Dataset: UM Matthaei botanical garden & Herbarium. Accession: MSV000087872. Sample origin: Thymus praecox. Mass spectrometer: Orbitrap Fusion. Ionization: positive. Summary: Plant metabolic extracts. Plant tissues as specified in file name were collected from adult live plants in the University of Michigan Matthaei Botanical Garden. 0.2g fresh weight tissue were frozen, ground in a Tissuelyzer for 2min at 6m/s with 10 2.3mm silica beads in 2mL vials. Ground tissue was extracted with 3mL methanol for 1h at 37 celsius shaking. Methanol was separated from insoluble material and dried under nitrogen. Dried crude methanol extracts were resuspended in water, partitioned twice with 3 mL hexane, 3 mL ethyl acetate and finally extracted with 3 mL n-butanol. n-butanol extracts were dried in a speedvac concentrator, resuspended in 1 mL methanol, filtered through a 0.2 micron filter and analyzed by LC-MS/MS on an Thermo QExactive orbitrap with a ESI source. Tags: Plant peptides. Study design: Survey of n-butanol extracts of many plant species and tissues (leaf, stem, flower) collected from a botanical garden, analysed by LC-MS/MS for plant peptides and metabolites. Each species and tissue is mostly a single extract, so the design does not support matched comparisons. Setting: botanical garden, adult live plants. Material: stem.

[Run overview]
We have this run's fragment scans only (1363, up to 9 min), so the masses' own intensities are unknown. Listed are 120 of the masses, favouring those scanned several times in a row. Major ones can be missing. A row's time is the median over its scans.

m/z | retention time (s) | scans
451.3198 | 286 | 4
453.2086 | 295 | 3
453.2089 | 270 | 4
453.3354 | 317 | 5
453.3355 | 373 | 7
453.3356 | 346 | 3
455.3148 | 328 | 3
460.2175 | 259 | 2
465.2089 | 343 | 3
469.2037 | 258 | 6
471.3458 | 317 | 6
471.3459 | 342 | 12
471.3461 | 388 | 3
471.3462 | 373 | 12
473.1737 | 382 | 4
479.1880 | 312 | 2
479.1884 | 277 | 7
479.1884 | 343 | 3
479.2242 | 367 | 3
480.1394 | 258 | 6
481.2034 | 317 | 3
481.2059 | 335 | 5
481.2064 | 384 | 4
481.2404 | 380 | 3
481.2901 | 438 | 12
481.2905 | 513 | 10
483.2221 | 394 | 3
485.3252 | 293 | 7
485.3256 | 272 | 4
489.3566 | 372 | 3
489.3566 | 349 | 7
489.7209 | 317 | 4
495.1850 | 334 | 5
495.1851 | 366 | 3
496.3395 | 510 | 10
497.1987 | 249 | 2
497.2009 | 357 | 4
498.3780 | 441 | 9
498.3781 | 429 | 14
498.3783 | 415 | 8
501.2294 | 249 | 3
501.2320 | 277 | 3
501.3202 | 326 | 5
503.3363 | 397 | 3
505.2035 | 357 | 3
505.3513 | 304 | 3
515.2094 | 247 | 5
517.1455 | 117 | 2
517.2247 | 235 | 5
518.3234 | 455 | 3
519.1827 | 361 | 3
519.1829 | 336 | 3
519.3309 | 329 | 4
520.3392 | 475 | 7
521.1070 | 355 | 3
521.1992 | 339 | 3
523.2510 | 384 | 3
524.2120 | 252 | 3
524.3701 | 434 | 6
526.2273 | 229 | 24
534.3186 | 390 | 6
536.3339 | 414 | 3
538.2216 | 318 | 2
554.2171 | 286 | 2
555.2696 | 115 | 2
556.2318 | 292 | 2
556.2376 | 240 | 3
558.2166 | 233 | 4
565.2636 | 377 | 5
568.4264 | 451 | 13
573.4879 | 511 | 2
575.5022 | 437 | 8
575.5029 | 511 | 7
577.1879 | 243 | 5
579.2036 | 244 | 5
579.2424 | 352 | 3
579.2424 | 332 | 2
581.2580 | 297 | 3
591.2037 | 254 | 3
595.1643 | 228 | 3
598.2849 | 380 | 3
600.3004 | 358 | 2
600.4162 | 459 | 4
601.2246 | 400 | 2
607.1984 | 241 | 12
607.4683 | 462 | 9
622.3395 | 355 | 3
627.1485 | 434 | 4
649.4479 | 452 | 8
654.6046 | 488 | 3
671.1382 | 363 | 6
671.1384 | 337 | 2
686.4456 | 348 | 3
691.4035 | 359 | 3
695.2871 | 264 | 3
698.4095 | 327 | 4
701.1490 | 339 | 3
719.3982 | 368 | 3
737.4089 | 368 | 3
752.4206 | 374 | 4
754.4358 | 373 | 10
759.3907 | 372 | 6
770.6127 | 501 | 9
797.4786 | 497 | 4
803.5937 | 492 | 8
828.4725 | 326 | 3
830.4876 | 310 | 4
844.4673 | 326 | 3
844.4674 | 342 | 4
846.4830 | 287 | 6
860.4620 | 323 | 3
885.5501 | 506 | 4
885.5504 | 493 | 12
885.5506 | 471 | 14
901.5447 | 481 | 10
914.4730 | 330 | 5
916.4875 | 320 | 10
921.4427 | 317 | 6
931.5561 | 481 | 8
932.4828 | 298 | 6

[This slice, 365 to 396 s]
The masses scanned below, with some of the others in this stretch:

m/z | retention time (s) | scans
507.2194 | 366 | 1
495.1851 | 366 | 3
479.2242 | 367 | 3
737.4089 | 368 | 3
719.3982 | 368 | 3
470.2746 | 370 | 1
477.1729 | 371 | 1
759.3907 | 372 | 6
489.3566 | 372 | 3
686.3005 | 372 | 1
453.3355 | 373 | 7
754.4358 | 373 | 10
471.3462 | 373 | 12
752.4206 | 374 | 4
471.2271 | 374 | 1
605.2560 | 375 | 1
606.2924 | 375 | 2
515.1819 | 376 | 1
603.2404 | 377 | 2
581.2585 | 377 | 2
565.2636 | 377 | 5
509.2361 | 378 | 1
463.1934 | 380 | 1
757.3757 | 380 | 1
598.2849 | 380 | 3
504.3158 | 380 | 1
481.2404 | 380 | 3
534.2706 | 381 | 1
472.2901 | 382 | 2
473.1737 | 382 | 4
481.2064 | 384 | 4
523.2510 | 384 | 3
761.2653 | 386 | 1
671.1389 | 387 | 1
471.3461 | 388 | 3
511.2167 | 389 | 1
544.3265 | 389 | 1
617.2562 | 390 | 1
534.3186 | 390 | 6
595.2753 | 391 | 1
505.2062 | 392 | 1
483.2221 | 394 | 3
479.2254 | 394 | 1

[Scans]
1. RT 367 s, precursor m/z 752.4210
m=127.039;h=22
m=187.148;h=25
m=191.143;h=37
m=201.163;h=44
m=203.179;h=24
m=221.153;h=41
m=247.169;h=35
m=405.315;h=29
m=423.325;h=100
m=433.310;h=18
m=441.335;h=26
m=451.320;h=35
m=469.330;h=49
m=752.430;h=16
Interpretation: C39H62NO13+; most likely C39H58O13 as [M+NH4]+. No structure assigned. (p = 0.97).
Peak formulas, by exact mass:
469.330: C30H45O4+
451.320: C30H43O3+
441.335: C29H45O3+
433.310: C30H41O2+
423.325: C29H43O2+
405.315: C29H41O+
247.169: C16H23O2+
221.153: C14H21O2+
203.179: C15H23+
201.163: C15H21+
191.143: C13H19O+
187.148: C14H19+
127.039: C6H7O3+

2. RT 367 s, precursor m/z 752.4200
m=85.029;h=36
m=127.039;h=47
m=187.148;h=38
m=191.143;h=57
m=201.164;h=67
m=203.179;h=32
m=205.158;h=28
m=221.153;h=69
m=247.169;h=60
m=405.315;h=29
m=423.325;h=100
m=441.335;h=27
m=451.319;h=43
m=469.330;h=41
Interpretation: C39H62NO13+; most likely C39H58O13 as [M+NH4]+. No structure assigned. (p = 0.98).
Peak formulas, by exact mass:
469.330: C30H45O4+
451.319: C30H43O3+
441.335: C29H45O3+
423.325: C29H43O2+
405.315: C29H41O+
247.169: C16H23O2+
221.153: C14H21O2+
205.158: C14H21O+
203.179: C15H23+
201.164: C15H21+
191.143: C13H19O+
187.148: C14H19+
127.039: C6H7O3+
85.029: C4H5O2+

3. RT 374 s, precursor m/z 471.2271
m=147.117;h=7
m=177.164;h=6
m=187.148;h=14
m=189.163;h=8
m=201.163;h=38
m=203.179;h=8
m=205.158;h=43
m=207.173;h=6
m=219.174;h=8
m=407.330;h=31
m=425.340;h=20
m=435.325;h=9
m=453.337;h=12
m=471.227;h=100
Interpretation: Fragments with one fitting formula: 147.117 C11H15+.

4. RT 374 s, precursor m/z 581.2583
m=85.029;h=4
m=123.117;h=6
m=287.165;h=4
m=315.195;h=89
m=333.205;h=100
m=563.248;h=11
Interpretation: C29H41O12+; most likely C29H40O12 as [M+H]+. No structure assigned. (p = 0.84).
Peak formulas, by exact mass:
563.248: C29H39O11+ (H2O lost)
333.205: C20H29O4+
315.195: C20H27O3+
123.117: C9H15+

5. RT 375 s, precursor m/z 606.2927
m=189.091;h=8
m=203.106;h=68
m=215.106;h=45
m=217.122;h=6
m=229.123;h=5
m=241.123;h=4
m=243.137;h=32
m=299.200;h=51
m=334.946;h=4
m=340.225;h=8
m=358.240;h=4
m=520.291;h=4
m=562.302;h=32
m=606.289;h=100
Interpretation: Best ion formula, uncertain: C31H44NO11+. This ion alone may not settle the call. (p = 0.76).
Peak formulas, by exact mass:
606.289: C31H44NO11+ (precursor)
562.302: C30H44NO9+ (CO2 lost)
520.291: C28H42NO8+ (C3H2O3 lost)
340.225: C22H30NO2+
299.200: C20H27O2+
243.137: C16H19O2+
241.123: C16H17O2+
229.123: C15H17O2+
217.122: C14H17O2+
215.106: C14H15O2+
203.106: C13H15O2+
189.091: C12H13O2+

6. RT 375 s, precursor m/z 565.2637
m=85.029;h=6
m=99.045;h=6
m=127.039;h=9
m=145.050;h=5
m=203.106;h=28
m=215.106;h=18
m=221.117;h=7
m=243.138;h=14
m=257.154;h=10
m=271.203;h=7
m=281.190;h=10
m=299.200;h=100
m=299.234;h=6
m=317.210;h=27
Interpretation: C29H41O11+; most likely C29H40O11 as [M+H]+. No structure assigned. (p = 0.95). Likely class: Prenol lipids.
Peak formulas, by exact mass:
317.210: C20H29O3+
299.200: C20H27O2+
281.190: C20H25O+
257.154: C17H21O2+
243.138: C16H19O2+
221.117: C13H17O3+
215.106: C14H15O2+
203.106: C13H15O2+
145.050: C6H9O4+
127.039: C6H7O3+
99.045: C5H7O2+
85.029: C4H5O2+

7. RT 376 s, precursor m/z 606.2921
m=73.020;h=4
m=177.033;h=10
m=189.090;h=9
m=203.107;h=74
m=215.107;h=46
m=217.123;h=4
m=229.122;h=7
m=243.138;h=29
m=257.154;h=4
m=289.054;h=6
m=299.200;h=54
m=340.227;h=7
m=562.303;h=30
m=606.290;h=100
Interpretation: Ion formula C31H44NO11+; adduct and structure open. This ion alone may not settle the call. (p = 0.93).
Peak formulas, by exact mass:
606.290: C31H44NO11+ (precursor)
562.303: C30H44NO9+ (CO2 lost)
340.227: C22H30NO2+
299.200: C20H27O2+
289.054: C11H13O9+
257.154: C17H21O2+
243.138: C16H19O2+
229.122: C15H17O2+
217.123: C14H17O2+
215.107: C14H15O2+
203.107: C13H15O2+
189.090: C12H13O2+

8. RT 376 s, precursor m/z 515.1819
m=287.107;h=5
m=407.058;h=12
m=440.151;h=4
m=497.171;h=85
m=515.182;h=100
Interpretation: Losses from the precursor: H2O to 497.171. Candidate ion formulas, none certain: C24H32N2NaO7S+, score 0.69; C19H36N2O10PS+, score 0.29. If right, neutral C24H32N2O7S, [M+Na]+.

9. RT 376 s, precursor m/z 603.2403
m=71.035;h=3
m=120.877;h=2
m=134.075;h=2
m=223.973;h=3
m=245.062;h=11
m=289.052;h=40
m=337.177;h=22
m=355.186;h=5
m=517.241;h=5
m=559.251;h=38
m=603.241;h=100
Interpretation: Appears at about the same time as scan 4, and the two masses fit one molecule, C29H40O12, as [M+H]+ there and [M+Na]+ here. The ion is then C29H40NaO12+.
Peak formulas, by exact mass:
603.241: C29H40NaO12+ (precursor)
559.251: C28H40NaO10+ (CO2 lost)
355.186: C20H28NaO4+
337.177: C20H26NaO3+
289.052: C9H14NaO9+
245.062: C8H14NaO7+

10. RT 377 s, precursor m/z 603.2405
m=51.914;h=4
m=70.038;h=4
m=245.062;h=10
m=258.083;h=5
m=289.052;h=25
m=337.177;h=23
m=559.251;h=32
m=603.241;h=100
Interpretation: Appears at about the same time as scan 4, and the two masses fit one molecule, C29H40O12, as [M+H]+ there and [M+Na]+ here. The ion is then C29H40NaO12+.
Peak formulas, by exact mass:
603.241: C29H40NaO12+ (precursor)
559.251: C28H40NaO10+ (CO2 lost)
337.177: C20H26NaO3+
289.052: C9H14NaO9+
245.062: C8H14NaO7+

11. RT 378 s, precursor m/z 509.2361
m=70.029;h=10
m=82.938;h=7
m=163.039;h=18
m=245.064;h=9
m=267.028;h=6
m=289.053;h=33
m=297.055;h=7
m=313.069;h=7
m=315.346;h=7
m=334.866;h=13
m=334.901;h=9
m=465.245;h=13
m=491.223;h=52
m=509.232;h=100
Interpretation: C24H38NaO10+; most likely C24H38O10 as [M+Na]+. No structure assigned. This scan alone may not settle the call. (p = 0.70).
Peak formulas, by exact mass:
509.232: C24H38NaO10+ (precursor)
491.223: C24H36NaO9+ (H2O lost)
465.245: C23H38NaO8+ (CO2 lost)
289.053: C9H14NaO9+
245.064: C8H14NaO7+
163.039: C9H7O3+

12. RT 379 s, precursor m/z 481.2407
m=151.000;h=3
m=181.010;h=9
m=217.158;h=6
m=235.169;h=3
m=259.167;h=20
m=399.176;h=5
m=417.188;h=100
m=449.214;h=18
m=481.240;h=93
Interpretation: Best ion formula, uncertain: C23H38NaO9+. (p = 0.65).
Peak formulas, by exact mass:
481.240: C23H38NaO9+ (precursor)
449.214: C22H34NaO8+ (CH4O lost)
259.167: C15H24NaO2+
217.158: C15H21O+
181.010: C6H6NaO5+

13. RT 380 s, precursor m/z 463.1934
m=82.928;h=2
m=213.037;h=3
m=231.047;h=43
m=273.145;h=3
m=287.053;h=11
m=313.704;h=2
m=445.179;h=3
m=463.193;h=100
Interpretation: Best ion formula, uncertain: C22H32NaO9+. (p = 0.85).
Peak formulas, by exact mass:
463.193: C22H32NaO9+ (precursor)
287.053: C13H12NaO6+
273.145: C15H22NaO3+
231.047: C7H12NaO7+
213.037: C7H10NaO6+

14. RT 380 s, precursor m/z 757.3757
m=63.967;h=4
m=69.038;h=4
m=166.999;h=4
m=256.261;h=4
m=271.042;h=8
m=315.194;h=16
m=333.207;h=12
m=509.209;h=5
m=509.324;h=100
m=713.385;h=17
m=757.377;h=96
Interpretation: Best ion formula, uncertain: C39H58NaO13+. (p = 0.73).
Peak formulas, by exact mass:
757.377: C39H58NaO13+ (precursor)
713.385: C38H58NaO11+ (CO2 lost)
333.207: C20H29O4+
315.194: C20H27O3+
271.042: C9H12NaO8+

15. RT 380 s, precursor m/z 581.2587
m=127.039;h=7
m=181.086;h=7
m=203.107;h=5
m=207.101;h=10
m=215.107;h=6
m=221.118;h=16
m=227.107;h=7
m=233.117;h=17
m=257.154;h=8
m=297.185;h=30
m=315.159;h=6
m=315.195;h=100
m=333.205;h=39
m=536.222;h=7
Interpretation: C29H41O12+; most likely C29H40O12 as [M+H]+. No structure assigned. (p = 0.86).
Peak formulas, by exact mass:
333.205: C20H29O4+
315.195: C20H27O3+
315.159: C19H23O4+
297.185: C20H25O2+
257.154: C17H21O2+
233.117: C14H17O3+
227.107: C15H15O2+
221.118: C13H17O3+
215.107: C14H15O2+
207.101: C12H15O3+
203.107: C13H15O2+
181.086: C10H13O3+
127.039: C6H7O3+

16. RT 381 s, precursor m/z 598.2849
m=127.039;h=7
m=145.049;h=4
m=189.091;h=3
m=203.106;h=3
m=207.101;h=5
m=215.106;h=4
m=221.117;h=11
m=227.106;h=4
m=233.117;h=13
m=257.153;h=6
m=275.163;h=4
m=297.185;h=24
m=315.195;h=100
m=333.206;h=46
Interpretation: Elutes with scan 4, and together they fit one molecule, C29H40O12, as [M+H]+ there and [M+NH4]+ here. That would make the ion C29H44NO12+.
Peak formulas, by exact mass:
333.206: C20H29O4+
315.195: C20H27O3+
297.185: C20H25O2+
257.153: C17H21O2+
233.117: C14H17O3+
227.106: C15H15O2+
221.117: C13H17O3+
215.106: C14H15O2+
207.101: C12H15O3+
127.039: C6H7O3+

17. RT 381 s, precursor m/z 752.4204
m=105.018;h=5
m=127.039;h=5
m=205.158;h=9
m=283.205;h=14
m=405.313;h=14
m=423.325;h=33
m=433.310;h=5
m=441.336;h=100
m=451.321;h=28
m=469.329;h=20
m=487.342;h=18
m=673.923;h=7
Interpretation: C39H62NO13+; most likely C39H58O13 as [M+NH4]+. No structure assigned. (p = 0.93).
Peak formulas, by exact mass:
487.342: C30H47O5+
469.329: C30H45O4+
451.321: C30H43O3+
441.336: C29H45O3+
433.310: C30H41O2+
423.325: C29H43O2+
405.313: C29H41O+
283.205: C20H27O+
205.158: C14H21O+
127.039: C6H7O3+
105.018: C3H5O4+

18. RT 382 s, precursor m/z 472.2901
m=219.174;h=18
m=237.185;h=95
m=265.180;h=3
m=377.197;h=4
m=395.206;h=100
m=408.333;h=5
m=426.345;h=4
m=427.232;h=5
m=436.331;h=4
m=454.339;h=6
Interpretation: Best ion formula, uncertain: C24H42NO8+. (p = 0.58).
Peak formulas, by exact mass:
427.232: C22H35O8+ (C2H7N lost)
395.206: C21H31O7+
237.185: C15H25O2+
219.174: C15H23O+

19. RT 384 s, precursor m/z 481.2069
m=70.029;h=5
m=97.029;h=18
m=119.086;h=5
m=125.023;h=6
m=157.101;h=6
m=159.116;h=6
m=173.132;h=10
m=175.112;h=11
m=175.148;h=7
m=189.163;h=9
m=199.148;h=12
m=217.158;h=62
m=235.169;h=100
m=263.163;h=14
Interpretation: Ion formula C24H33O10+; adduct and structure open. (p = 0.92).
Peak formulas, by exact mass:
263.163: C16H23O3+
235.169: C15H23O2+
217.158: C15H21O+
199.148: C15H19+
189.163: C14H21+
175.148: C13H19+
175.112: C12H15O+
173.132: C13H17+
159.116: C12H15+
157.101: C12H13+
125.023: C6H5O3+
119.086: C9H11+
97.029: C5H5O2+

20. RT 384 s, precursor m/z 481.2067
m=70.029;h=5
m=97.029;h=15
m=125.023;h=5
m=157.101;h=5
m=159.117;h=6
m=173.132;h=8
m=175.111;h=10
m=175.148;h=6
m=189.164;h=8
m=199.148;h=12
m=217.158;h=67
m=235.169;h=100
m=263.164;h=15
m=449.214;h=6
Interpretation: Ion formula C24H33O10+; adduct and structure open. (p = 0.92).
Peak formulas, by exact mass:
263.164: C16H23O3+
235.169: C15H23O2+
217.158: C15H21O+
199.148: C15H19+
189.164: C14H21+
175.148: C13H19+
175.111: C12H15O+
173.132: C13H17+
159.117: C12H15+
157.101: C12H13+
125.023: C6H5O3+
97.029: C5H5O2+

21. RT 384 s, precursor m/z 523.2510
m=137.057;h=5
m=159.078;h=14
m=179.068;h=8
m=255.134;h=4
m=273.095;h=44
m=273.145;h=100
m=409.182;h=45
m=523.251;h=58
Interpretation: C25H40NaO10+; most likely C25H40O10 as [M+Na]+. No structure assigned. (p = 0.71).
Peak formulas, by exact mass:
523.251: C25H40NaO10+ (precursor)
409.182: C19H30NaO8+
273.145: C15H22NaO3+
255.134: C15H20NaO2+
179.068: C8H12NaO3+
159.078: C9H12NaO+
137.057: C6H10NaO2+

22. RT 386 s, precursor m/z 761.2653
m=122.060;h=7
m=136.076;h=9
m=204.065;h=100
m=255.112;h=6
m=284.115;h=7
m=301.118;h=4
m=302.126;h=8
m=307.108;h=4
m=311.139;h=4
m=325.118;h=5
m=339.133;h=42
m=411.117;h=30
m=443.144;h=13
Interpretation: Fragments with one fitting formula: 136.076 C8H10NO+, 122.060 C7H8NO+.

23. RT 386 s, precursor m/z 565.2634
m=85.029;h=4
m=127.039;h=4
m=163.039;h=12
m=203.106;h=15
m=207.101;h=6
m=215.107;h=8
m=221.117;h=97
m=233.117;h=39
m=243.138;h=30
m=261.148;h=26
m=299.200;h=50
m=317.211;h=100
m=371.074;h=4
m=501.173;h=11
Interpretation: C29H41O11+; most likely C29H40O11 as [M+H]+. No structure assigned. (p = 0.74).
Peak formulas, by exact mass:
317.211: C20H29O3+
299.200: C20H27O2+
261.148: C16H21O3+
243.138: C16H19O2+
233.117: C14H17O3+
221.117: C13H17O3+
215.107: C14H15O2+
207.101: C12H15O3+
203.106: C13H15O2+
163.039: C9H7O3+
127.039: C6H7O3+
85.029: C4H5O2+

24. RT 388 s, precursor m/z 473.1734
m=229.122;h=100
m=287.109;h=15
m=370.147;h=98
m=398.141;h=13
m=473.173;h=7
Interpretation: Best ion formula, uncertain: C24H29N2O6S+. (p = 0.74). Likely class: Carboxylic acids and derivatives.
Peak formulas, by exact mass:
473.173: C24H29N2O6S+ (precursor)
398.141: C22H24NO4S+ (C2H5NO2 lost)
370.147: C21H24NO3S+
287.109: C17H19O2S+
229.122: C15H17O2+

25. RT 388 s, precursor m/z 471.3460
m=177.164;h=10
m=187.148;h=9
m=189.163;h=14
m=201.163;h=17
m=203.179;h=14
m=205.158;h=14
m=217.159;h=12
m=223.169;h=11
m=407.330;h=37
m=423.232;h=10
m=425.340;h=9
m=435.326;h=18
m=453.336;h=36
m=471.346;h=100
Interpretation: Ion formula C30H47O4+; adduct and structure open. (p = 1.00). Likely class: Prenol lipids.
Peak formulas, by exact mass:
471.346: C30H47O4+ (precursor)
453.336: C30H45O3+ (H2O lost)
435.326: C30H43O2+ (2 H2O lost)
425.340: C29H45O2+ (CH2O2 lost)
407.330: C29H43O+ (CH2O2 + H2O lost)
223.169: C14H23O2+
217.159: C15H21O+
205.158: C14H21O+
203.179: C15H23+
201.163: C15H21+
189.163: C14H21+
187.148: C14H19+
177.164: C13H21+

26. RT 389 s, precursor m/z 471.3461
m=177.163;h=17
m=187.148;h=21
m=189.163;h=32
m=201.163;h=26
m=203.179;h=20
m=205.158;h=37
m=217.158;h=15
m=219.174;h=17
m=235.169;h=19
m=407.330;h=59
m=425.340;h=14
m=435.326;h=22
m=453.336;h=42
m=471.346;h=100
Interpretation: Ion formula C30H47O4+; adduct and structure open. (p = 1.00). Likely class: Prenol lipids.
Peak formulas, by exact mass:
471.346: C30H47O4+ (precursor)
453.336: C30H45O3+ (H2O lost)
435.326: C30H43O2+ (2 H2O lost)
425.340: C29H45O2+ (CH2O2 lost)
407.330: C29H43O+ (CH2O2 + H2O lost)
235.169: C15H23O2+
219.174: C15H23O+
217.158: C15H21O+
205.158: C14H21O+
203.179: C15H23+
201.163: C15H21+
189.163: C14H21+
187.148: C14H19+
177.163: C13H21+

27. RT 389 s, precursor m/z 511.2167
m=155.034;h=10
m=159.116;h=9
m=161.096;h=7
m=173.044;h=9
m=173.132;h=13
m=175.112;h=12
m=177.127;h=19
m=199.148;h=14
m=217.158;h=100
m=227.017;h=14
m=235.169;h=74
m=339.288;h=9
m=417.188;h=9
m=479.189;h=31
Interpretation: Best ion formula, uncertain: C25H35O11+. (p = 0.59).
Peak formulas, by exact mass:
479.189: C24H31O10+ (CH4O lost)
417.188: C23H29O7+ (C2H6O4 lost)
235.169: C15H23O2+
227.017: C9H7O7+
217.158: C15H21O+
199.148: C15H19+
177.127: C12H17O+
175.112: C12H15O+
173.132: C13H17+
173.044: C7H9O5+
161.096: C11H13O+
159.116: C12H15+
155.034: C7H7O4+

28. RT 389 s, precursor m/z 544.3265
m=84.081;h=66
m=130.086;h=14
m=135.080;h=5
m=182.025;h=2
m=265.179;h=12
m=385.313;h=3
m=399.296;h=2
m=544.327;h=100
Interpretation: Best ion formula, uncertain: C31H46NO7+. (p = 0.67).
Peak formulas, by exact mass:
544.327: C31H46NO7+ (precursor)
265.179: C16H25O3+
135.080: C9H11O+
130.086: C6H12NO2+
84.081: C5H10N+

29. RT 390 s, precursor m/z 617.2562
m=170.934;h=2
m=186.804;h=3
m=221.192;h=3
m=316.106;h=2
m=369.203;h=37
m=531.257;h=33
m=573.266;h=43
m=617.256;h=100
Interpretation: Ion formula C30H42NaO12+; adduct and structure open. (p = 0.91).
Peak formulas, by exact mass:
617.256: C30H42NaO12+ (precursor)
573.266: C29H42NaO10+ (CO2 lost)
531.257: C27H40NaO9+ (C3H2O3 lost)
369.203: C21H30NaO4+

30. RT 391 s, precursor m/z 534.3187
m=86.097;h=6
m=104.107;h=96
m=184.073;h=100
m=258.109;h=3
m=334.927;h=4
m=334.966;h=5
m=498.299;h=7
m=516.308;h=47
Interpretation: Likely the lipid PC 18:2 (C26H48NO8P, [M+H]+). (p = 0.87).
Peak formulas, by exact mass:
516.308: C26H47NO7P+ (H2O lost)
498.299: C26H45NO6P+ (2 H2O lost)
184.073: C5H15NO4P+
104.107: C5H14NO+
86.097: C5H12N+

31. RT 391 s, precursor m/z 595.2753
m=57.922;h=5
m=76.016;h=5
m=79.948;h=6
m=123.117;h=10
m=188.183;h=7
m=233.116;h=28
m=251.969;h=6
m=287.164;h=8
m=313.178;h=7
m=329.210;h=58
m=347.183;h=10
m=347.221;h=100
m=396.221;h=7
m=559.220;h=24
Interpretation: Best ion formula, uncertain: C30H43O12+. (p = 0.61).
Peak formulas, by exact mass:
347.221: C21H31O4+
347.183: C20H27O5+
329.210: C21H29O3+
313.178: C20H25O3+
287.164: C18H23O3+
233.116: C14H17O3+
123.117: C9H15+

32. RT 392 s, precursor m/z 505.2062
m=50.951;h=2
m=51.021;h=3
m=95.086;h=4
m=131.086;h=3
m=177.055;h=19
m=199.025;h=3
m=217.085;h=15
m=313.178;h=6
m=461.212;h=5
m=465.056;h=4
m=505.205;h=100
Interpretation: Best ion formula, uncertain: C24H34NaO10+. This scan alone may not settle the call. (p = 0.58).
Peak formulas, by exact mass:
505.205: C24H34NaO10+ (precursor)
461.212: C23H34NaO8+ (CO2 lost)
217.085: C13H13O3+
177.055: C10H9O3+
95.086: C7H11+

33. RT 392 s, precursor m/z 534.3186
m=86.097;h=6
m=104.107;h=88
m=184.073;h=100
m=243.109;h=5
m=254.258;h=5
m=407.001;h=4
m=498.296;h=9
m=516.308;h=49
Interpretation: Likely the lipid PC 18:2 (C26H48NO8P, [M+H]+). (p = 0.87).
Peak formulas, by exact mass:
516.308: C26H47NO7P+ (H2O lost)
498.296: C26H45NO6P+ (2 H2O lost)
184.073: C5H15NO4P+
104.107: C5H14NO+
86.097: C5H12N+

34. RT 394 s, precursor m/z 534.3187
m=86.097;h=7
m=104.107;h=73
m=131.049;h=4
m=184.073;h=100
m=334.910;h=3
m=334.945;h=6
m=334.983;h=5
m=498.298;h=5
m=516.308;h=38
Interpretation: Likely the lipid PC 18:2 (C26H48NO8P, [M+H]+). (p = 0.87).
Peak formulas, by exact mass:
516.308: C26H47NO7P+ (H2O lost)
498.298: C26H45NO6P+ (2 H2O lost)
184.073: C5H15NO4P+
104.107: C5H14NO+
86.097: C5H12N+

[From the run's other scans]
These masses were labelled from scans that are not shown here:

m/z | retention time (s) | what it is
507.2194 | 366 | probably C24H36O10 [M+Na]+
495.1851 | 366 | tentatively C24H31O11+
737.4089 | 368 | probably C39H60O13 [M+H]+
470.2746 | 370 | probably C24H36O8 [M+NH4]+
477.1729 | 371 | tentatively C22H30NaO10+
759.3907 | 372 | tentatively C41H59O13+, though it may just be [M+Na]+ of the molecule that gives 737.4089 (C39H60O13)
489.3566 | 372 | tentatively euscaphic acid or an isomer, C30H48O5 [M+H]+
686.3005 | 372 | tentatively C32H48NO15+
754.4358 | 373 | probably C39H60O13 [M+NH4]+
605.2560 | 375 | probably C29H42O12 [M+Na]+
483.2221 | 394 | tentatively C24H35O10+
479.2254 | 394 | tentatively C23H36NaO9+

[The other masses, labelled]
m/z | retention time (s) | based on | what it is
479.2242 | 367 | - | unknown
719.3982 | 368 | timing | probably [M+H-H2O]+ of the molecule that gives 737.4089 (C39H60O13)
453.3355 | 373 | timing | probably [M+H-2H2O]+ of the molecule that gives 489.3566 (tentatively euscaphic acid or an isomer)
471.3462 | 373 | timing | probably [M+H-H2O]+ of the molecule that gives 489.3566 (tentatively euscaphic acid or an isomer)
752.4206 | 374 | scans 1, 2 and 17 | probably C39H58O13 [M+NH4]+
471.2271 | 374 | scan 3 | unknown
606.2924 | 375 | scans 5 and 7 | tentatively C31H44NO11+
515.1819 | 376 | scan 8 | unknown
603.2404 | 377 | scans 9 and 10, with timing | probably [M+Na]+ of the molecule that gives 581.2585 (C29H40O12)
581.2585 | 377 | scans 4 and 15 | probably C29H40O12 [M+H]+
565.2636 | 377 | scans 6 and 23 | probably C29H40O11 [M+H]+
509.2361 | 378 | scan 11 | probably C24H38O10 [M+Na]+
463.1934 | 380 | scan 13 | tentatively C22H32NaO9+
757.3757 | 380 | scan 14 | tentatively C39H58NaO13+
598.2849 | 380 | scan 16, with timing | probably [M+NH4]+ of the molecule that gives 581.2585 (C29H40O12)
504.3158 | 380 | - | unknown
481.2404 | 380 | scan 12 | tentatively C23H38NaO9+
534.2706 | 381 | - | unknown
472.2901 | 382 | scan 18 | tentatively C24H42NO8+
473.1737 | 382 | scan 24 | tentatively C24H29N2O6S+
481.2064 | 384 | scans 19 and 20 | C24H33O10+
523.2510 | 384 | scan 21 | probably C25H40O10 [M+Na]+
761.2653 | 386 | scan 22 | unknown
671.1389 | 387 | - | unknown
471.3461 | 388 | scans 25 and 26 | C30H47O4+
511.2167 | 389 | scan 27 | tentatively C25H35O11+
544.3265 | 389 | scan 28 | tentatively C31H46NO7+
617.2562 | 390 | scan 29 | C30H42NaO12+
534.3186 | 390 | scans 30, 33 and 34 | likely PC 18:2, C26H48NO8P [M+H]+
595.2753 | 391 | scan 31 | tentatively C30H43O12+
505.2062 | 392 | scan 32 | tentatively C24H34NaO10+

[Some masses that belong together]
- At 368 s, 2 masses probably come from one molecule, C39H60O13: 737.4089 [M+H]+ and 719.3982 [M+H-H2O]+.
- At 372 s, 3 masses probably come from one molecule, tentatively euscaphic acid or an isomer (C30H48O5): 489.3566 [M+H]+, 471.3462 [M+H-H2O]+ and 453.3355 [M+H-2H2O]+.
- At 377 s, 3 masses probably come from one molecule, C29H40O12: 581.2585 [M+H]+, 603.2404 [M+Na]+ and 598.2849 [M+NH4]+.